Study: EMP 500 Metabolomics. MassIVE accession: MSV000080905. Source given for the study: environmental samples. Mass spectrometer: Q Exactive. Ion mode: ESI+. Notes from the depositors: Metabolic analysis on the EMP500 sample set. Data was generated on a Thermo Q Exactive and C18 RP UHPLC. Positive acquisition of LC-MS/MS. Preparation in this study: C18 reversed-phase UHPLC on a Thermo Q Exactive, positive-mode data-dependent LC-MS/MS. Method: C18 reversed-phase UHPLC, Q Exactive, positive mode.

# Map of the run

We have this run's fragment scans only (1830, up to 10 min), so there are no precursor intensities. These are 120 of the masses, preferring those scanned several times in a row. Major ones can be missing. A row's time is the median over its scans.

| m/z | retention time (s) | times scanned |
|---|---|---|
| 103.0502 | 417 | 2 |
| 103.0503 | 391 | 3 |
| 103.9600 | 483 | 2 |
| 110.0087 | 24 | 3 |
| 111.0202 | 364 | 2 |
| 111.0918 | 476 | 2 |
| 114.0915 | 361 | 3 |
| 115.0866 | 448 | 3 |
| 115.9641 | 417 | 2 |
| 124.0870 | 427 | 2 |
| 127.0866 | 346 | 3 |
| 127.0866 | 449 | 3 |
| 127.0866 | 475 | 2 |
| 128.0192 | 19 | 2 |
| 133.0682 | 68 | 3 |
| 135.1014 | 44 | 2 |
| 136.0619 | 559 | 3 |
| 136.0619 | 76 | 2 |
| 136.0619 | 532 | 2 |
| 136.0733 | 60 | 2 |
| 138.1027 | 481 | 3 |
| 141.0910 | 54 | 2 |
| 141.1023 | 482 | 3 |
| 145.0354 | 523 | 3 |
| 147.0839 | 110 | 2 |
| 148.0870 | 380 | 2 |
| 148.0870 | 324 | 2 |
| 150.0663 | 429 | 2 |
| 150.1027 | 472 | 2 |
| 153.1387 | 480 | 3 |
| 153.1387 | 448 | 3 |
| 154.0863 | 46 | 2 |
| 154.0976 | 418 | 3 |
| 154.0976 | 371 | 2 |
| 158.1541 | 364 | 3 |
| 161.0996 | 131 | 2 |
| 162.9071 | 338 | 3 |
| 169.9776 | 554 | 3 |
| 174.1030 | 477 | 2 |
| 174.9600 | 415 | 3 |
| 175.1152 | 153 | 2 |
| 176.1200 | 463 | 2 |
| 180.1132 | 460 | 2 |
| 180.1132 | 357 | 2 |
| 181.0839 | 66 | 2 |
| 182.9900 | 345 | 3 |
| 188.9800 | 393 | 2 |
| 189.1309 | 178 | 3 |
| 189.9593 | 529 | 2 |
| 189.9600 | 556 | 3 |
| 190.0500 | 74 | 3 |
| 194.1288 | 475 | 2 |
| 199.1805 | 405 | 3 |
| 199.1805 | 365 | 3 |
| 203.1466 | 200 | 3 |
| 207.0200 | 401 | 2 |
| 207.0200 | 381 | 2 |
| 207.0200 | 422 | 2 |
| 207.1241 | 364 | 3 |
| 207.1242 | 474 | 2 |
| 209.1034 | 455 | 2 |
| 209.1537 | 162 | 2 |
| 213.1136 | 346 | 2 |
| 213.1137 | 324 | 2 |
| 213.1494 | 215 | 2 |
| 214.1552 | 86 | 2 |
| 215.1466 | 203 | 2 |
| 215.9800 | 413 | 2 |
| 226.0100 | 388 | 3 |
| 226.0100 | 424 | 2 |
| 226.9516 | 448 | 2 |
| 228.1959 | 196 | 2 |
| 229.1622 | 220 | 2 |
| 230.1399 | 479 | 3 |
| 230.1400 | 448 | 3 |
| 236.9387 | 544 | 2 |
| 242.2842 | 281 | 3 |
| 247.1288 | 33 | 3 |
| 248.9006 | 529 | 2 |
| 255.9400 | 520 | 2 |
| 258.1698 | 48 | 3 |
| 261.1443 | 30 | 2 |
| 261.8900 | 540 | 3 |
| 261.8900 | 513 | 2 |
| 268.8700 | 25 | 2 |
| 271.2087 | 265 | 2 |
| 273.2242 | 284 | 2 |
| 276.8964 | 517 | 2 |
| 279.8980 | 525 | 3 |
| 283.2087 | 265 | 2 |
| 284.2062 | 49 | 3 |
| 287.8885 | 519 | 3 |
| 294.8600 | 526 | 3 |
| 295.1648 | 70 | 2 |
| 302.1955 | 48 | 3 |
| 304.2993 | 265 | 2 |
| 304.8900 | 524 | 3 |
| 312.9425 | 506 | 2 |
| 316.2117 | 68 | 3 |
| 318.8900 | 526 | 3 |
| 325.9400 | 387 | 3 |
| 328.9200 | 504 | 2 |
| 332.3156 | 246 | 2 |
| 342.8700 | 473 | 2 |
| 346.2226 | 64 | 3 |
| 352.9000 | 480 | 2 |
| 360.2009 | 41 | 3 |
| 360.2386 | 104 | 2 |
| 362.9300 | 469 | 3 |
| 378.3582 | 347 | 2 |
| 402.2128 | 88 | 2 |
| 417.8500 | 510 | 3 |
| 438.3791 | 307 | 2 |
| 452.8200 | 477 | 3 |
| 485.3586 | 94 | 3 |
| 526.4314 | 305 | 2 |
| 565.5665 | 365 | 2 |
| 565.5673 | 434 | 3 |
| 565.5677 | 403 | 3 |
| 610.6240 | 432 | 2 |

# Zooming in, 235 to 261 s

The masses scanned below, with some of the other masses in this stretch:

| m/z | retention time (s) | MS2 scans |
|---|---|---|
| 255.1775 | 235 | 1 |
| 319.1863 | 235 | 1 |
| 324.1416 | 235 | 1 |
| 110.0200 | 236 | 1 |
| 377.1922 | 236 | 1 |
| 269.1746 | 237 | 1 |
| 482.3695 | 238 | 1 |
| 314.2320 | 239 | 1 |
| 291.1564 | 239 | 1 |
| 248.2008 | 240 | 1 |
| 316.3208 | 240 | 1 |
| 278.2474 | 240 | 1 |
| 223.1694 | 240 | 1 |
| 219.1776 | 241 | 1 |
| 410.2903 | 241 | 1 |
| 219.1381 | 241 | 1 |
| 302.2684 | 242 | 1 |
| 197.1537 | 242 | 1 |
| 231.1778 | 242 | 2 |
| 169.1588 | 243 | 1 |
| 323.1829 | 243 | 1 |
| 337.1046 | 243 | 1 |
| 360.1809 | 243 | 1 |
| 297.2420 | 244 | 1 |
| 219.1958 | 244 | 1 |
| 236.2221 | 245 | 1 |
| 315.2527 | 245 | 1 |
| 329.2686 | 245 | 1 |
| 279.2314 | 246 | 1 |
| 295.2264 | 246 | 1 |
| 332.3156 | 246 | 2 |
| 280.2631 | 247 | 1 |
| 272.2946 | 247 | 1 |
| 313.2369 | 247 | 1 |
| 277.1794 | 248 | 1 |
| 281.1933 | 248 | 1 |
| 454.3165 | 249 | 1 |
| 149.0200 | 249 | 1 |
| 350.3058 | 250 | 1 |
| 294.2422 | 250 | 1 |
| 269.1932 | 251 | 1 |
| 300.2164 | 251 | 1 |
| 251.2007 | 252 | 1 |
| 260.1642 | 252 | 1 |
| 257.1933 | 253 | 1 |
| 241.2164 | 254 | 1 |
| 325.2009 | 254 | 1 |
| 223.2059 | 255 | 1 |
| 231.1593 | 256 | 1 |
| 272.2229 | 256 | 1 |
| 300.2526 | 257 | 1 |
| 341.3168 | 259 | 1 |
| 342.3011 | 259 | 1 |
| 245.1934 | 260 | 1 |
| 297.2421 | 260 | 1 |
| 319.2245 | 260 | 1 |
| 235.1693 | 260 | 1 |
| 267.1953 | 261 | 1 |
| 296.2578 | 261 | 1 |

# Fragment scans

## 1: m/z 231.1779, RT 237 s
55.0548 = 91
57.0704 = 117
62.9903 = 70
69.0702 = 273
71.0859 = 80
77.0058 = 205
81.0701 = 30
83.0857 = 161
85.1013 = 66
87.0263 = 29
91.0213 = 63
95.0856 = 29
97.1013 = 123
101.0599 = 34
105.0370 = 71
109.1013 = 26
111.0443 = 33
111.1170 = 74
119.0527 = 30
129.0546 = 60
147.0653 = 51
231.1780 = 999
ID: C13H27OS+; most likely C13H26OS as [M+H]+. No structure assigned.
Ranked candidates for C13H26OS [M+H]+: 1-sulfinyltridecane, CCCCCCCCCCCCC=S=O: 0.11; something else: 0.89
Peaks: 231.1780 = C13H27OS+ precursor; 119.0527 = C5H11OS+; 111.1170 = C8H15+; 109.1013 = C8H13+; 105.0370 = C4H9OS+; 97.1013 = C7H13+; 95.0856 = C7H11+; 91.0213 = C3H7OS+; 87.0263 = C4H7S+; 85.1013 = C6H13+; 83.0857 = C6H11+; 81.0701 = C6H9+; 77.0058 = C2H5OS+; 71.0859 = C5H11+; 69.0702 = C5H9+; 62.9903 = CH3OS+; 57.0704 = C4H9+; 55.0548 = C4H7+

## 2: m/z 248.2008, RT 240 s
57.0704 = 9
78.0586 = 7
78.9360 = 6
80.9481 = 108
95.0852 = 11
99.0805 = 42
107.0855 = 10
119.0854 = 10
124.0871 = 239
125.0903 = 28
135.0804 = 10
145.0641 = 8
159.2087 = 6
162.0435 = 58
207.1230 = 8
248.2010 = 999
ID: Best ion formula, uncertain: C16H26NO+. A better scan would help confirm this.

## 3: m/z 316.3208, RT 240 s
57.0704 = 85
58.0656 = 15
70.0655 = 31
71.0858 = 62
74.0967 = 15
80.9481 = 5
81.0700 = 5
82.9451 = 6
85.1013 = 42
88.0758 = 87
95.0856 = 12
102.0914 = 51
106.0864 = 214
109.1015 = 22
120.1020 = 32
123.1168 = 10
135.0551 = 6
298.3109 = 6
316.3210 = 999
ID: The ion is C19H42NO2+.
Peaks: 316.3210 = C19H42NO2+ precursor; 123.1168 = C9H15+; 109.1015 = C8H13+; 95.0856 = C7H11+; 85.1013 = C6H13+; 71.0858 = C5H11+; 57.0704 = C4H9+

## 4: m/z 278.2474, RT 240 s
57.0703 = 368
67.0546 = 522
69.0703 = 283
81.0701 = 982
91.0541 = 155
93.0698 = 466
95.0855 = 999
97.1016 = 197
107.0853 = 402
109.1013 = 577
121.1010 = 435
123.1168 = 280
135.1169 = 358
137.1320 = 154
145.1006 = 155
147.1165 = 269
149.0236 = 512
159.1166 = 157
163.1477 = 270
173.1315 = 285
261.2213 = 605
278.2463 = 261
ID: The ion is C18H32NO+.
Peaks: 278.2463 = C18H32NO+ precursor; 261.2213 = C18H29O+ (loss of NH3); 163.1477 = C12H19+; 147.1165 = C11H15+; 145.1006 = C11H13+; 137.1320 = C10H17+; 135.1169 = C10H15+; 123.1168 = C9H15+; 121.1010 = C9H13+; 109.1013 = C8H13+; 107.0853 = C8H11+; 97.1016 = C7H13+; 95.0855 = C7H11+; 93.0698 = C7H9+; 91.0541 = C7H7+; 81.0701 = C6H9+; 69.0703 = C5H9+; 67.0546 = C5H7+; 57.0703 = C4H9+

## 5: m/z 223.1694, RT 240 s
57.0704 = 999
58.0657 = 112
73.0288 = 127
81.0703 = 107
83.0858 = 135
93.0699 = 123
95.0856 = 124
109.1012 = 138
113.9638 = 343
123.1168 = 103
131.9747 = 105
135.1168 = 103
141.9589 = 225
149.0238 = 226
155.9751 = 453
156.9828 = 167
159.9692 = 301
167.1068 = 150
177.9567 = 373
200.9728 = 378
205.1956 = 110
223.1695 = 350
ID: C14H23O2+; most likely C14H22O2 as [M+H]+. No structure assigned. Much of the strong signal is not assigned to this ion.

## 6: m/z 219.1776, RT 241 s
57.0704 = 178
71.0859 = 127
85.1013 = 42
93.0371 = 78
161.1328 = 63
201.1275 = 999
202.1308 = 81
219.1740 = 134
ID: The ion is C12H27OS+. A better scan would help confirm this.

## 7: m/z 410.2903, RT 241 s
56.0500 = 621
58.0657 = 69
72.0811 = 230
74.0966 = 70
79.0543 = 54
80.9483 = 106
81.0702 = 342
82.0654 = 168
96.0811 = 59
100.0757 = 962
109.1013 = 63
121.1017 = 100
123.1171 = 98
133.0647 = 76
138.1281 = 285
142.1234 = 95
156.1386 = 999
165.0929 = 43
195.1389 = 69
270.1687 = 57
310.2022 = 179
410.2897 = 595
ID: Best ion formula, uncertain: C23H40NO5+.
Peaks: 410.2897 = C23H40NO5+ precursor; 310.2022 = C17H28NO4+; 195.1389 = C12H19O2+; 156.1386 = C9H18NO+; 142.1234 = C8H16NO+; 138.1281 = C9H16N+; 133.0647 = C9H9O+; 123.1171 = C9H15+; 121.1017 = C9H13+; 109.1013 = C8H13+; 100.0757 = C5H10NO+; 96.0811 = C6H10N+; 82.0654 = C5H8N+; 81.0702 = C6H9+; 79.0543 = C6H7+; 74.0966 = C4H12N+; 72.0811 = C4H10N+; 58.0657 = C3H8N+; 56.0500 = C3H6N+

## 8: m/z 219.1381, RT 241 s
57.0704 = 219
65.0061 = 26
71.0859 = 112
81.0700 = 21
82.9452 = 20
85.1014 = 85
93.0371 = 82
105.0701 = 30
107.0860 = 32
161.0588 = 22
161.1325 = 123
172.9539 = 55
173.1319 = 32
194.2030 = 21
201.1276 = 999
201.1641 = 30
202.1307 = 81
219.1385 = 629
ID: The ion is C14H19O2+.
Peaks: 219.1385 = C14H19O2+ precursor; 201.1276 = C14H17O+ (loss of H2O); 161.1325 = C12H17+ (loss of C2H2O2); 85.1014 = C6H13+; 71.0859 = C5H11+; 57.0704 = C4H9+

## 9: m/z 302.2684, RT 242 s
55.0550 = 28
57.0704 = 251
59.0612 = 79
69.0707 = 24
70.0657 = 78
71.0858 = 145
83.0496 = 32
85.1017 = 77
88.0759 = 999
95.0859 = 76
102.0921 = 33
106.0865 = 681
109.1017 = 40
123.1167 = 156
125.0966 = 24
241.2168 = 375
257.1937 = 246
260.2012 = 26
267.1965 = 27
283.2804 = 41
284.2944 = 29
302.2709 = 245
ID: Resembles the [M+H]+ spectrum of Lauryl diethanolamide (CCCCCCCCCCCC(=O)N(CCO)CCO, m/z 288.2533); the precursor differs by +CH2. (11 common, 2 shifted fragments) So [M+H]+ of C17H35NO3. The scaffold is a hypothesis.
Peaks: 302.2709 = C17H36NO3+ precursor; 241.2168 = C15H29O2+ (loss of C2H7NO); 123.1167 = C9H15+; 109.1017 = C8H13+; 106.0865 = C4H12NO2+; 102.0921 = C5H12NO+; 95.0859 = C7H11+; 88.0759 = C4H10NO+; 85.1017 = C6H13+; 71.0858 = C5H11+; 70.0657 = C4H8N+; 69.0707 = C5H9+; 57.0704 = C4H9+; 55.0550 = C4H7+

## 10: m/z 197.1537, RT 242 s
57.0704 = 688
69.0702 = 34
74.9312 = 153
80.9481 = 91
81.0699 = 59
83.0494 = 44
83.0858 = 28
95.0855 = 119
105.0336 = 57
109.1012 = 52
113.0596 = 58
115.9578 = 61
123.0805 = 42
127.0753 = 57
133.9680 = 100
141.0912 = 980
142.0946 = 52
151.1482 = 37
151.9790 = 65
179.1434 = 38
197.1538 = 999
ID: C12H21O2+; most likely C12H20O2 as [M+H]+. No structure assigned.
Peaks: 197.1538 = C12H21O2+ precursor; 141.0912 = C8H13O2+ (loss of C4H8); 127.0753 = C7H11O2+ (loss of C5H10); 123.0805 = C8H11O+ (loss of C4H10O); 113.0596 = C6H9O2+ (loss of C6H12); 109.1012 = C8H13+ (loss of C4H8O2); 95.0855 = C7H11+; 83.0494 = C5H7O+; 81.0699 = C6H9+; 57.0704 = C4H9+

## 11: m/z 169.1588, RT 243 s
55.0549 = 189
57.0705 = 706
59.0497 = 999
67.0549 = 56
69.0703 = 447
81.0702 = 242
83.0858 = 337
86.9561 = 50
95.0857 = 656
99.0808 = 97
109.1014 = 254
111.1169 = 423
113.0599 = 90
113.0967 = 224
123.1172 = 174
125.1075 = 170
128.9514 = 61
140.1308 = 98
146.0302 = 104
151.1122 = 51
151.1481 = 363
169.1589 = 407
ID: C11H21O+; most likely C11H20O as [M+H]+. No structure assigned.
Ranked candidates for C11H20O [M+H]+: 4,4,7-trimethyloct-6-en-2-one, CC(=O)CC(C)(C)CC=C(C)C: 0.33; 4,8-dimethylnon-7-en-2-one, CC(=O)CC(C)CCC=C(C)C: 0.09; 4,7-dimethylnon-5-en-2-one, CCC(C)C=CC(C)CC(C)=O: 0.07; 5,7-dimethylnon-5-en-2-one, CCC(C)C=C(C)CCC(C)=O: 0.06; something else: 0.45
Peaks: 169.1589 = C11H21O+ precursor; 151.1481 = C11H19+ (loss of H2O); 123.1172 = C9H15+ (loss of C2H6O); 113.0967 = C7H13O+ (loss of C4H8); 111.1169 = C8H15+ (loss of C3H6O); 109.1014 = C8H13+ (loss of C3H8O); 99.0808 = C6H11O+ (loss of C5H10); 95.0857 = C7H11+ (loss of C4H10O); 83.0858 = C6H11+ (loss of C5H10O); 81.0702 = C6H9+ (loss of C5H12O); 69.0703 = C5H9+; 67.0549 = C5H7+; 59.0497 = C3H7O+; 57.0705 = C4H9+; 55.0549 = C4H7+

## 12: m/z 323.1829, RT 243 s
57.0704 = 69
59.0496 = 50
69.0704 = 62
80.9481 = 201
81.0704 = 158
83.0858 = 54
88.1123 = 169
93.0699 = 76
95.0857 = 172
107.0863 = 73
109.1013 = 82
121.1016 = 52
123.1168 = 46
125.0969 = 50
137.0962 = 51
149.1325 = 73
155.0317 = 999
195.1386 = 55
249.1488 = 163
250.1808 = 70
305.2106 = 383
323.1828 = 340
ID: The ion is C16H28NaO5+. Another ion of the same compound would help confirm this.
Peaks: 323.1828 = C16H28NaO5+ precursor; 249.1488 = C15H21O3+; 195.1386 = C12H19O2+; 155.0317 = C5H8NaO4+; 149.1325 = C11H17+; 137.0962 = C9H13O+; 125.0969 = C8H13O+; 123.1168 = C9H15+; 121.1016 = C9H13+; 109.1013 = C8H13+; 107.0863 = C8H11+; 95.0857 = C7H11+; 93.0699 = C7H9+; 83.0858 = C6H11+; 81.0704 = C6H9+; 69.0704 = C5H9+; 59.0496 = C3H7O+; 57.0704 = C4H9+

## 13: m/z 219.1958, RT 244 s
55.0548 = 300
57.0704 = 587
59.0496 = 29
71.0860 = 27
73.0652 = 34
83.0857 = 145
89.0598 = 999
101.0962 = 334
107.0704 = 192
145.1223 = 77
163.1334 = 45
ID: The ion is C12H27O3+. Likely class: Organooxygen compounds.
Peaks: 163.1334 = C8H19O3+ (loss of C4H8); 145.1223 = C8H17O2+ (loss of C4H10O); 107.0704 = C4H11O3+; 101.0962 = C6H13O+; 83.0857 = C6H11+; 57.0704 = C4H9+; 55.0548 = C4H7+

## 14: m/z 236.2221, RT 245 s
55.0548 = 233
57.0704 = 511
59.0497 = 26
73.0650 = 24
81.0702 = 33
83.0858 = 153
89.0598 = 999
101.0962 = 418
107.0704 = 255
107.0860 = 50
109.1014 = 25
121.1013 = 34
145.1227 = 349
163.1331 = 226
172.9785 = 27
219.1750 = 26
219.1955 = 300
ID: Likely 1-[2-(2-butoxyethoxy)ethoxy]butane, CCCCOCCOCCOCCCC (C12H26O3, [M+NH4]+). Likely class: Organooxygen compounds.
Ranked candidates for C12H26O3 [M+NH4]+: 1-[2-(2-butoxyethoxy)ethoxy]butane, CCCCOCCOCCOCCCC: 0.76; something else: 0.24
Peaks: 219.1955 = C12H27O3+ (loss of NH3); 163.1331 = C8H19O3+ (piece *OCCOCCOCCCC); 107.0860 = C8H11+; 107.0704 = C4H11O3+; 101.0962 = C6H13O+ (piece *CCOCCCC); 83.0858 = C6H11+; 57.0704 = C4H9+ (piece *CCCC); 55.0548 = C4H7+

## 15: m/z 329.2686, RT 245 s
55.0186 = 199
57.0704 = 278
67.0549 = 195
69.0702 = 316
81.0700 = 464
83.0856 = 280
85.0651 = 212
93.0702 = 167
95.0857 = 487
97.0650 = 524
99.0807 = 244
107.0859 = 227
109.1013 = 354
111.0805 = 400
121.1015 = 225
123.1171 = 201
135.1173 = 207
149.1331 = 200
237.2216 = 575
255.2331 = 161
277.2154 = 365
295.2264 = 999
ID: C19H37O4+; most likely C19H36O4 as [M+H]+. No structure assigned. Likely class: Glycerolipids.
Peaks: 295.2264 = C18H31O3+; 277.2154 = C18H29O2+; 255.2331 = C16H31O2+ (loss of C3H6O2); 237.2216 = C16H29O+ (loss of C3H8O3); 149.1331 = C11H17+; 135.1173 = C10H15+; 123.1171 = C9H15+; 121.1015 = C9H13+; 111.0805 = C7H11O+; 109.1013 = C8H13+; 107.0859 = C8H11+; 99.0807 = C6H11O+; 97.0650 = C6H9O+; 95.0857 = C7H11+; 93.0702 = C7H9+; 85.0651 = C5H9O+; 83.0856 = C6H11+; 81.0700 = C6H9+; 69.0702 = C5H9+; 67.0549 = C5H7+; 57.0704 = C4H9+; 55.0186 = C3H3O+

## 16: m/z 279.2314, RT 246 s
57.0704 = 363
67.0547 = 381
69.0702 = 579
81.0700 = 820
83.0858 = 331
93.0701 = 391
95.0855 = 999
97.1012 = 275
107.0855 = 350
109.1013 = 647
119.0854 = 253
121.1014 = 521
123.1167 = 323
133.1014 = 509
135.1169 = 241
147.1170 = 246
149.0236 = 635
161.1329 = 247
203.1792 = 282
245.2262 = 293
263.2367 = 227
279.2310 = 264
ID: The ion is C18H31O2+. Likely class: Fatty Acyls.
Peaks: 279.2310 = C18H31O2+ precursor; 203.1792 = C15H23+ (loss of C3H8O2); 161.1329 = C12H17+; 147.1170 = C11H15+; 135.1169 = C10H15+; 133.1014 = C10H13+; 123.1167 = C9H15+; 121.1014 = C9H13+; 119.0854 = C9H11+; 109.1013 = C8H13+; 107.0855 = C8H11+; 97.1012 = C7H13+; 95.0855 = C7H11+; 93.0701 = C7H9+; 83.0858 = C6H11+; 81.0700 = C6H9+; 69.0702 = C5H9+; 67.0547 = C5H7+; 57.0704 = C4H9+

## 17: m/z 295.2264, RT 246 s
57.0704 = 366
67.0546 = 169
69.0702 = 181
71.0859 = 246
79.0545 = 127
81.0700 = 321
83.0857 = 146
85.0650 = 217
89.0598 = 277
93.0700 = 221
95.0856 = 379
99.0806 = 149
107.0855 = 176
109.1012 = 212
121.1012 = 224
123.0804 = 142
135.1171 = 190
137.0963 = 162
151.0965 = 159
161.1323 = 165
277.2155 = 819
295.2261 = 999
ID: The ion is C18H31O3+.
Peaks: 295.2261 = C18H31O3+ precursor; 277.2155 = C18H29O2+ (loss of H2O); 161.1323 = C12H17+; 137.0963 = C9H13O+; 135.1171 = C10H15+; 123.0804 = C8H11O+; 121.1012 = C9H13+; 109.1012 = C8H13+; 107.0855 = C8H11+; 99.0806 = C6H11O+; 95.0856 = C7H11+; 93.0700 = C7H9+; 85.0650 = C5H9O+; 83.0857 = C6H11+; 81.0700 = C6H9+; 79.0545 = C6H7+; 71.0859 = C5H11+; 69.0702 = C5H9+; 67.0546 = C5H7+; 57.0704 = C4H9+

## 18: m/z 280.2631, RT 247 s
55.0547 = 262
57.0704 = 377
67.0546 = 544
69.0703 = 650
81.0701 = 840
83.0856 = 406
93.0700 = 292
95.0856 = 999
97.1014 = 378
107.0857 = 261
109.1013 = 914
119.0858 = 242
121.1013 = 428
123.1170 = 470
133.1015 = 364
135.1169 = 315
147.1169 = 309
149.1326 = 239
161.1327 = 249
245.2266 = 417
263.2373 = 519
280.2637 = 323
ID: The ion is C18H34NO+. Likely class: Fatty Acyls.
Peaks: 280.2637 = C18H34NO+ precursor; 263.2373 = C18H31O+ (loss of NH3); 245.2266 = C18H29+ (loss of H2O + NH3); 149.1326 = C11H17+; 147.1169 = C11H15+; 135.1169 = C10H15+; 133.1015 = C10H13+; 123.1170 = C9H15+; 121.1013 = C9H13+; 119.0858 = C9H11+; 109.1013 = C8H13+; 107.0857 = C8H11+; 97.1014 = C7H13+; 95.0856 = C7H11+; 93.0700 = C7H9+; 83.0856 = C6H11+; 81.0701 = C6H9+; 69.0703 = C5H9+; 67.0546 = C5H7+; 57.0704 = C4H9+; 55.0547 = C4H7+

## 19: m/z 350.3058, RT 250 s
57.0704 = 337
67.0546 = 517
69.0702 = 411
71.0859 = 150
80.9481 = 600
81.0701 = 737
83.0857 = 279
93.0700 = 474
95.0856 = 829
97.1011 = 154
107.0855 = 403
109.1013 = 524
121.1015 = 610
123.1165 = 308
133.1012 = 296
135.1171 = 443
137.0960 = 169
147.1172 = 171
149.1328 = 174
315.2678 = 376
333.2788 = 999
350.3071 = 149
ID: The ion is C22H40NO2+.
Peaks: 350.3071 = C22H40NO2+ precursor; 333.2788 = C22H37O2+ (loss of NH3); 315.2678 = C22H35O+ (loss of H2O + NH3); 149.1328 = C11H17+; 147.1172 = C11H15+; 137.0960 = C9H13O+; 135.1171 = C10H15+; 133.1012 = C10H13+; 123.1165 = C9H15+; 121.1015 = C9H13+; 109.1013 = C8H13+; 107.0855 = C8H11+; 97.1011 = C7H13+; 95.0856 = C7H11+; 93.0700 = C7H9+; 83.0857 = C6H11+; 81.0701 = C6H9+; 71.0859 = C5H11+; 69.0702 = C5H9+; 67.0546 = C5H7+; 57.0704 = C4H9+

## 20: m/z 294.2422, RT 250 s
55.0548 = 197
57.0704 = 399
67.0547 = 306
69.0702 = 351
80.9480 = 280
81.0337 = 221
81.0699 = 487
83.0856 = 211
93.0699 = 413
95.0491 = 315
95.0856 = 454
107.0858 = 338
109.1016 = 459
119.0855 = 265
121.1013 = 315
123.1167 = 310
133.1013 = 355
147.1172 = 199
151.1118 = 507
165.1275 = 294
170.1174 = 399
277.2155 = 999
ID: The ion is C18H32NO2+.
Peaks: 277.2155 = C18H29O2+ (loss of NH3); 170.1174 = C9H16NO2+; 165.1275 = C11H17O+; 151.1118 = C10H15O+; 147.1172 = C11H15+; 133.1013 = C10H13+; 123.1167 = C9H15+; 121.1013 = C9H13+; 119.0855 = C9H11+; 109.1016 = C8H13+; 107.0858 = C8H11+; 95.0856 = C7H11+; 95.0491 = C6H7O+; 93.0699 = C7H9+; 83.0856 = C6H11+; 81.0699 = C6H9+; 81.0337 = C5H5O+; 69.0702 = C5H9+; 67.0547 = C5H7+; 57.0704 = C4H9+; 55.0548 = C4H7+

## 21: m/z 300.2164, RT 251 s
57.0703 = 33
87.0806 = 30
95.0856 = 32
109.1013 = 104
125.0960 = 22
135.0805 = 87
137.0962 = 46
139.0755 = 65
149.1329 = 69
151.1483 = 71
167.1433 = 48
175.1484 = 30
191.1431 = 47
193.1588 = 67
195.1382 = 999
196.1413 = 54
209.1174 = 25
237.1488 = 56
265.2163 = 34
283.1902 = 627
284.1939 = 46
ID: C16H30NO4+; most likely C16H26O4 as [M+NH4]+. No structure assigned.
Peaks: 283.1902 = C16H27O4+ (loss of NH3); 237.1488 = C14H21O3+; 195.1382 = C12H19O2+; 193.1588 = C13H21O+; 191.1431 = C13H19O+; 167.1433 = C11H19O+; 151.1483 = C11H19+; 149.1329 = C11H17+; 139.0755 = C8H11O2+; 137.0962 = C9H13O+; 135.0805 = C9H11O+; 109.1013 = C8H13+

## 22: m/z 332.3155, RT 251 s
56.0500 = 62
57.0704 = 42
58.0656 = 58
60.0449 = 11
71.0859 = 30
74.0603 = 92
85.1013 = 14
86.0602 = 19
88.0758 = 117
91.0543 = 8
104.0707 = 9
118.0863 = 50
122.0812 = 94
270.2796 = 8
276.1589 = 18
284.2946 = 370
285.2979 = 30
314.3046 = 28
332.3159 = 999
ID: The ion is C19H42NO3+. Likely class: Organonitrogen compounds.
Ranked candidates for C19H42NO3 [M]+: CCCCCCCCCCCCCCC[N+](O)(CCO)CCO (in silico): 0.14; something else: 0.86
Peaks: 332.3159 = C19H42NO3+ precursor; 314.3046 = C19H40NO2+ (loss of H2O); 284.2946 = C18H38NO+ (loss of CH4O2); 122.0812 = C4H12NO3+; 118.0863 = C5H12NO2+; 88.0758 = C4H10NO+; 86.0602 = C4H8NO+; 74.0603 = C3H8NO+; 71.0859 = C5H11+; 58.0656 = C3H8N+; 57.0704 = C4H9+; 56.0500 = C3H6N+

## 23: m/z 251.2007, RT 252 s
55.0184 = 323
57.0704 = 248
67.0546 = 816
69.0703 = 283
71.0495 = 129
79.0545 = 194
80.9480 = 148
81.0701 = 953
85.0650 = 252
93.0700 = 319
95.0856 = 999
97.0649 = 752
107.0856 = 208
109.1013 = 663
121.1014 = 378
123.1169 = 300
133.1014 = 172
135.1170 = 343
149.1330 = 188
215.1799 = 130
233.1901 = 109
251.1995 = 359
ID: The ion is C16H27O2+. Likely class: Fatty Acyls.
Peaks: 251.1995 = C16H27O2+ precursor; 233.1901 = C16H25O+ (loss of H2O); 215.1799 = C16H23+ (loss of 2 H2O); 149.1330 = C11H17+; 135.1170 = C10H15+; 133.1014 = C10H13+; 123.1169 = C9H15+; 121.1014 = C9H13+; 109.1013 = C8H13+; 107.0856 = C8H11+; 97.0649 = C6H9O+; 95.0856 = C7H11+; 93.0700 = C7H9+; 85.0650 = C5H9O+; 81.0701 = C6H9+; 79.0545 = C6H7+; 71.0495 = C4H7O+; 69.0703 = C5H9+; 67.0546 = C5H7+; 57.0704 = C4H9+; 55.0184 = C3H3O+

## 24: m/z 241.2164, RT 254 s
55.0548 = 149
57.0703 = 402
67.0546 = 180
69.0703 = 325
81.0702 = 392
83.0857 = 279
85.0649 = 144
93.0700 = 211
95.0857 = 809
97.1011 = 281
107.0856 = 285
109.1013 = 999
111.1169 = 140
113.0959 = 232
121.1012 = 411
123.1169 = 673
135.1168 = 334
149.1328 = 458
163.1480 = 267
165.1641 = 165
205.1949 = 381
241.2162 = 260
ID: C15H29O2+; most likely C15H28O2 as [M+H]+. No structure assigned.
Peaks: 241.2162 = C15H29O2+ precursor; 205.1949 = C15H25+ (loss of 2 H2O); 165.1641 = C12H21+ (loss of C3H8O2); 163.1480 = C12H19+; 123.1169 = C9H15+; 121.1012 = C9H13+; 113.0959 = C7H13O+; 111.1169 = C8H15+; 109.1013 = C8H13+; 107.0856 = C8H11+; 97.1011 = C7H13+; 95.0857 = C7H11+; 93.0700 = C7H9+; 85.0649 = C5H9O+; 83.0857 = C6H11+; 81.0702 = C6H9+; 69.0703 = C5H9+; 67.0546 = C5H7+; 57.0703 = C4H9+; 55.0548 = C4H7+

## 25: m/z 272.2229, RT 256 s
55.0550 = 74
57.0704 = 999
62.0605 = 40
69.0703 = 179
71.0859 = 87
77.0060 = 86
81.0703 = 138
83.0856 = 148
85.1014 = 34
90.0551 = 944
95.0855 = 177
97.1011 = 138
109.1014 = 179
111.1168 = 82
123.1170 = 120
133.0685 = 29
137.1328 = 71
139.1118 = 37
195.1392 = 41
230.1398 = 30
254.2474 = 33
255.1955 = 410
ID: The ion is C15H30NO3+. Likely class: Carboxylic acids and derivatives.
Peaks: 255.1955 = C15H27O3+ (loss of NH3); 137.1328 = C10H17+; 123.1170 = C9H15+; 111.1168 = C8H15+; 109.1014 = C8H13+; 97.1011 = C7H13+; 95.0855 = C7H11+; 90.0551 = C3H8NO2+; 83.0856 = C6H11+; 81.0703 = C6H9+; 71.0859 = C5H11+; 69.0703 = C5H9+; 62.0605 = C2H8NO+; 57.0704 = C4H9+; 55.0550 = C4H7+

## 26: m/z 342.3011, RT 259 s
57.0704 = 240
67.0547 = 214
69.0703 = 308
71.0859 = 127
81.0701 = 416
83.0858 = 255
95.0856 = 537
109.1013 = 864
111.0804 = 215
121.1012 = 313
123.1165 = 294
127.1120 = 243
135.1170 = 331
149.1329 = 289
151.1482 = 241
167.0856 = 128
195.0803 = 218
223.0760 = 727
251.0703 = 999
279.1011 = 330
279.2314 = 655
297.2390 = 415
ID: Best ion formula, uncertain: C20H40NO3+.
Peaks: 279.2314 = C18H31O2+; 151.1482 = C11H19+; 149.1329 = C11H17+; 135.1170 = C10H15+; 127.1120 = C8H15O+; 123.1165 = C9H15+; 121.1012 = C9H13+; 111.0804 = C7H11O+; 109.1013 = C8H13+; 95.0856 = C7H11+; 83.0858 = C6H11+; 81.0701 = C6H9+; 71.0859 = C5H11+; 69.0703 = C5H9+; 67.0547 = C5H7+; 57.0704 = C4H9+

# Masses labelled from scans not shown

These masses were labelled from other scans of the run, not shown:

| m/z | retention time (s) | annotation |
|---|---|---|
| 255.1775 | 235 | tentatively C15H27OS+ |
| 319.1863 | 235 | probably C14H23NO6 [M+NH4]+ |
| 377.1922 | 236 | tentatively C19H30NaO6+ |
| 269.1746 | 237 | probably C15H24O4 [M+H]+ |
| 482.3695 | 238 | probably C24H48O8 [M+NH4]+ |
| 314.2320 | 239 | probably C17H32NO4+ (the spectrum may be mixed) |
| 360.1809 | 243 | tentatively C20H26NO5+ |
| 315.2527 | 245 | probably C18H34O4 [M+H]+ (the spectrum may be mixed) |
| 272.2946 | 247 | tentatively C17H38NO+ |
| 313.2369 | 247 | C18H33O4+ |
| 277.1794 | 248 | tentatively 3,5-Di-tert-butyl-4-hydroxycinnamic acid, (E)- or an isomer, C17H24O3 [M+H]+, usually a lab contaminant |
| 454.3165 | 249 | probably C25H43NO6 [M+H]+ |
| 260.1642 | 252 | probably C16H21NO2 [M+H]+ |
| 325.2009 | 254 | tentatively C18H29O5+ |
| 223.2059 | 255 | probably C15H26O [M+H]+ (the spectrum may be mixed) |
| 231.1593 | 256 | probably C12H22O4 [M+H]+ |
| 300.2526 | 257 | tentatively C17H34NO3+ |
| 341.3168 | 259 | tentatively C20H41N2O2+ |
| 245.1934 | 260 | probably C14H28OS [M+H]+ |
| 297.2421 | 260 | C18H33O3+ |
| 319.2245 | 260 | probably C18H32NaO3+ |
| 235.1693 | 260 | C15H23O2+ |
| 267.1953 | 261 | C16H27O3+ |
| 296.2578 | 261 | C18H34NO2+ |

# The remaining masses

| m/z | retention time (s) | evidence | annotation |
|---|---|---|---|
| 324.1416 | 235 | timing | probably [M+Na]+ of the molecule that gives 319.1863 (C14H23NO6) |
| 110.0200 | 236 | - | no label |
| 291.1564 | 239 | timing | probably [M+Na]+ of the molecule that gives 269.1746 (C15H24O4) |
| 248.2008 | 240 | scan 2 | tentatively C16H26NO+ |
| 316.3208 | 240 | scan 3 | C19H42NO2+ |
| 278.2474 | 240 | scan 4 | C18H32NO+ |
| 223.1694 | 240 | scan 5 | probably C14H22O2 [M+H]+ (the spectrum may be mixed) |
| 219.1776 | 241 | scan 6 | probably C12H27OS+ |
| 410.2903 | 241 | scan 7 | tentatively C23H40NO5+ |
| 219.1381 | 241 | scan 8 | C14H19O2+ |
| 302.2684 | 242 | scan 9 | probably C17H35NO3 [M+H]+ |
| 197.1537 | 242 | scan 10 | probably C12H20O2 [M+H]+ |
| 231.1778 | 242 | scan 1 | probably C13H26OS [M+H]+ |
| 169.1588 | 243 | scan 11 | probably C11H20O [M+H]+ |
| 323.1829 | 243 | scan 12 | probably C16H28NaO5+ |
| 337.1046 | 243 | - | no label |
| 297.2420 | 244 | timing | probably [M+H-H2O]+ of the molecule that gives 315.2527 (C18H34O4) |
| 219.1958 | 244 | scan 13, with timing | probably [M+H]+ of the molecule that gives 236.2221 (likely 1-[2-(2-butoxyethoxy)ethoxy]butane), usually a lab contaminant |
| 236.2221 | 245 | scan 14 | likely 1-[2-(2-butoxyethoxy)ethoxy]butane, C12H26O3 [M+NH4]+, usually a lab contaminant |
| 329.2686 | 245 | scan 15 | probably C19H36O4 [M+H]+ |
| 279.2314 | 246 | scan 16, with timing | probably [M+H-2H2O]+ of the molecule that gives 315.2527 (C18H34O4) |
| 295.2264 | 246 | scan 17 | C18H31O3+ |
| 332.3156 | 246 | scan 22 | C19H42NO3+ |
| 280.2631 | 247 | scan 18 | C18H34NO+ |
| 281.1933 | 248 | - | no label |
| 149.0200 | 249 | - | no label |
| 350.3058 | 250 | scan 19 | C22H40NO2+ |
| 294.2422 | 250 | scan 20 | C18H32NO2+ |
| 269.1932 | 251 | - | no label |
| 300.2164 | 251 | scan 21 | probably C16H26O4 [M+NH4]+ |
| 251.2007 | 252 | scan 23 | C16H27O2+ |
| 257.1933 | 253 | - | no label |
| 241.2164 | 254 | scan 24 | probably C15H28O2 [M+H]+ |
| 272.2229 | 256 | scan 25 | C15H30NO3+ |
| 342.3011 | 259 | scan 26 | tentatively C20H40NO3+ |

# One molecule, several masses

- At 235 s, 2 masses probably come from one molecule, C14H23NO6: 319.1863 [M+NH4]+ and 324.1416 [M+Na]+.
- At 237 s, 2 masses probably come from one molecule, C15H24O4: 269.1746 [M+H]+ and 291.1564 [M+Na]+.
- At 245 s, 2 masses probably come from one molecule, likely 1-[2-(2-butoxyethoxy)ethoxy]butane (C12H26O3), usually a lab contaminant: 236.2221 [M+NH4]+ and 219.1958 [M+H]+.
- At 245 s, 3 masses probably come from one molecule, C18H34O4: 315.2527 [M+H]+, 297.2420 [M+H-H2O]+ and 279.2314 [M+H-2H2O]+.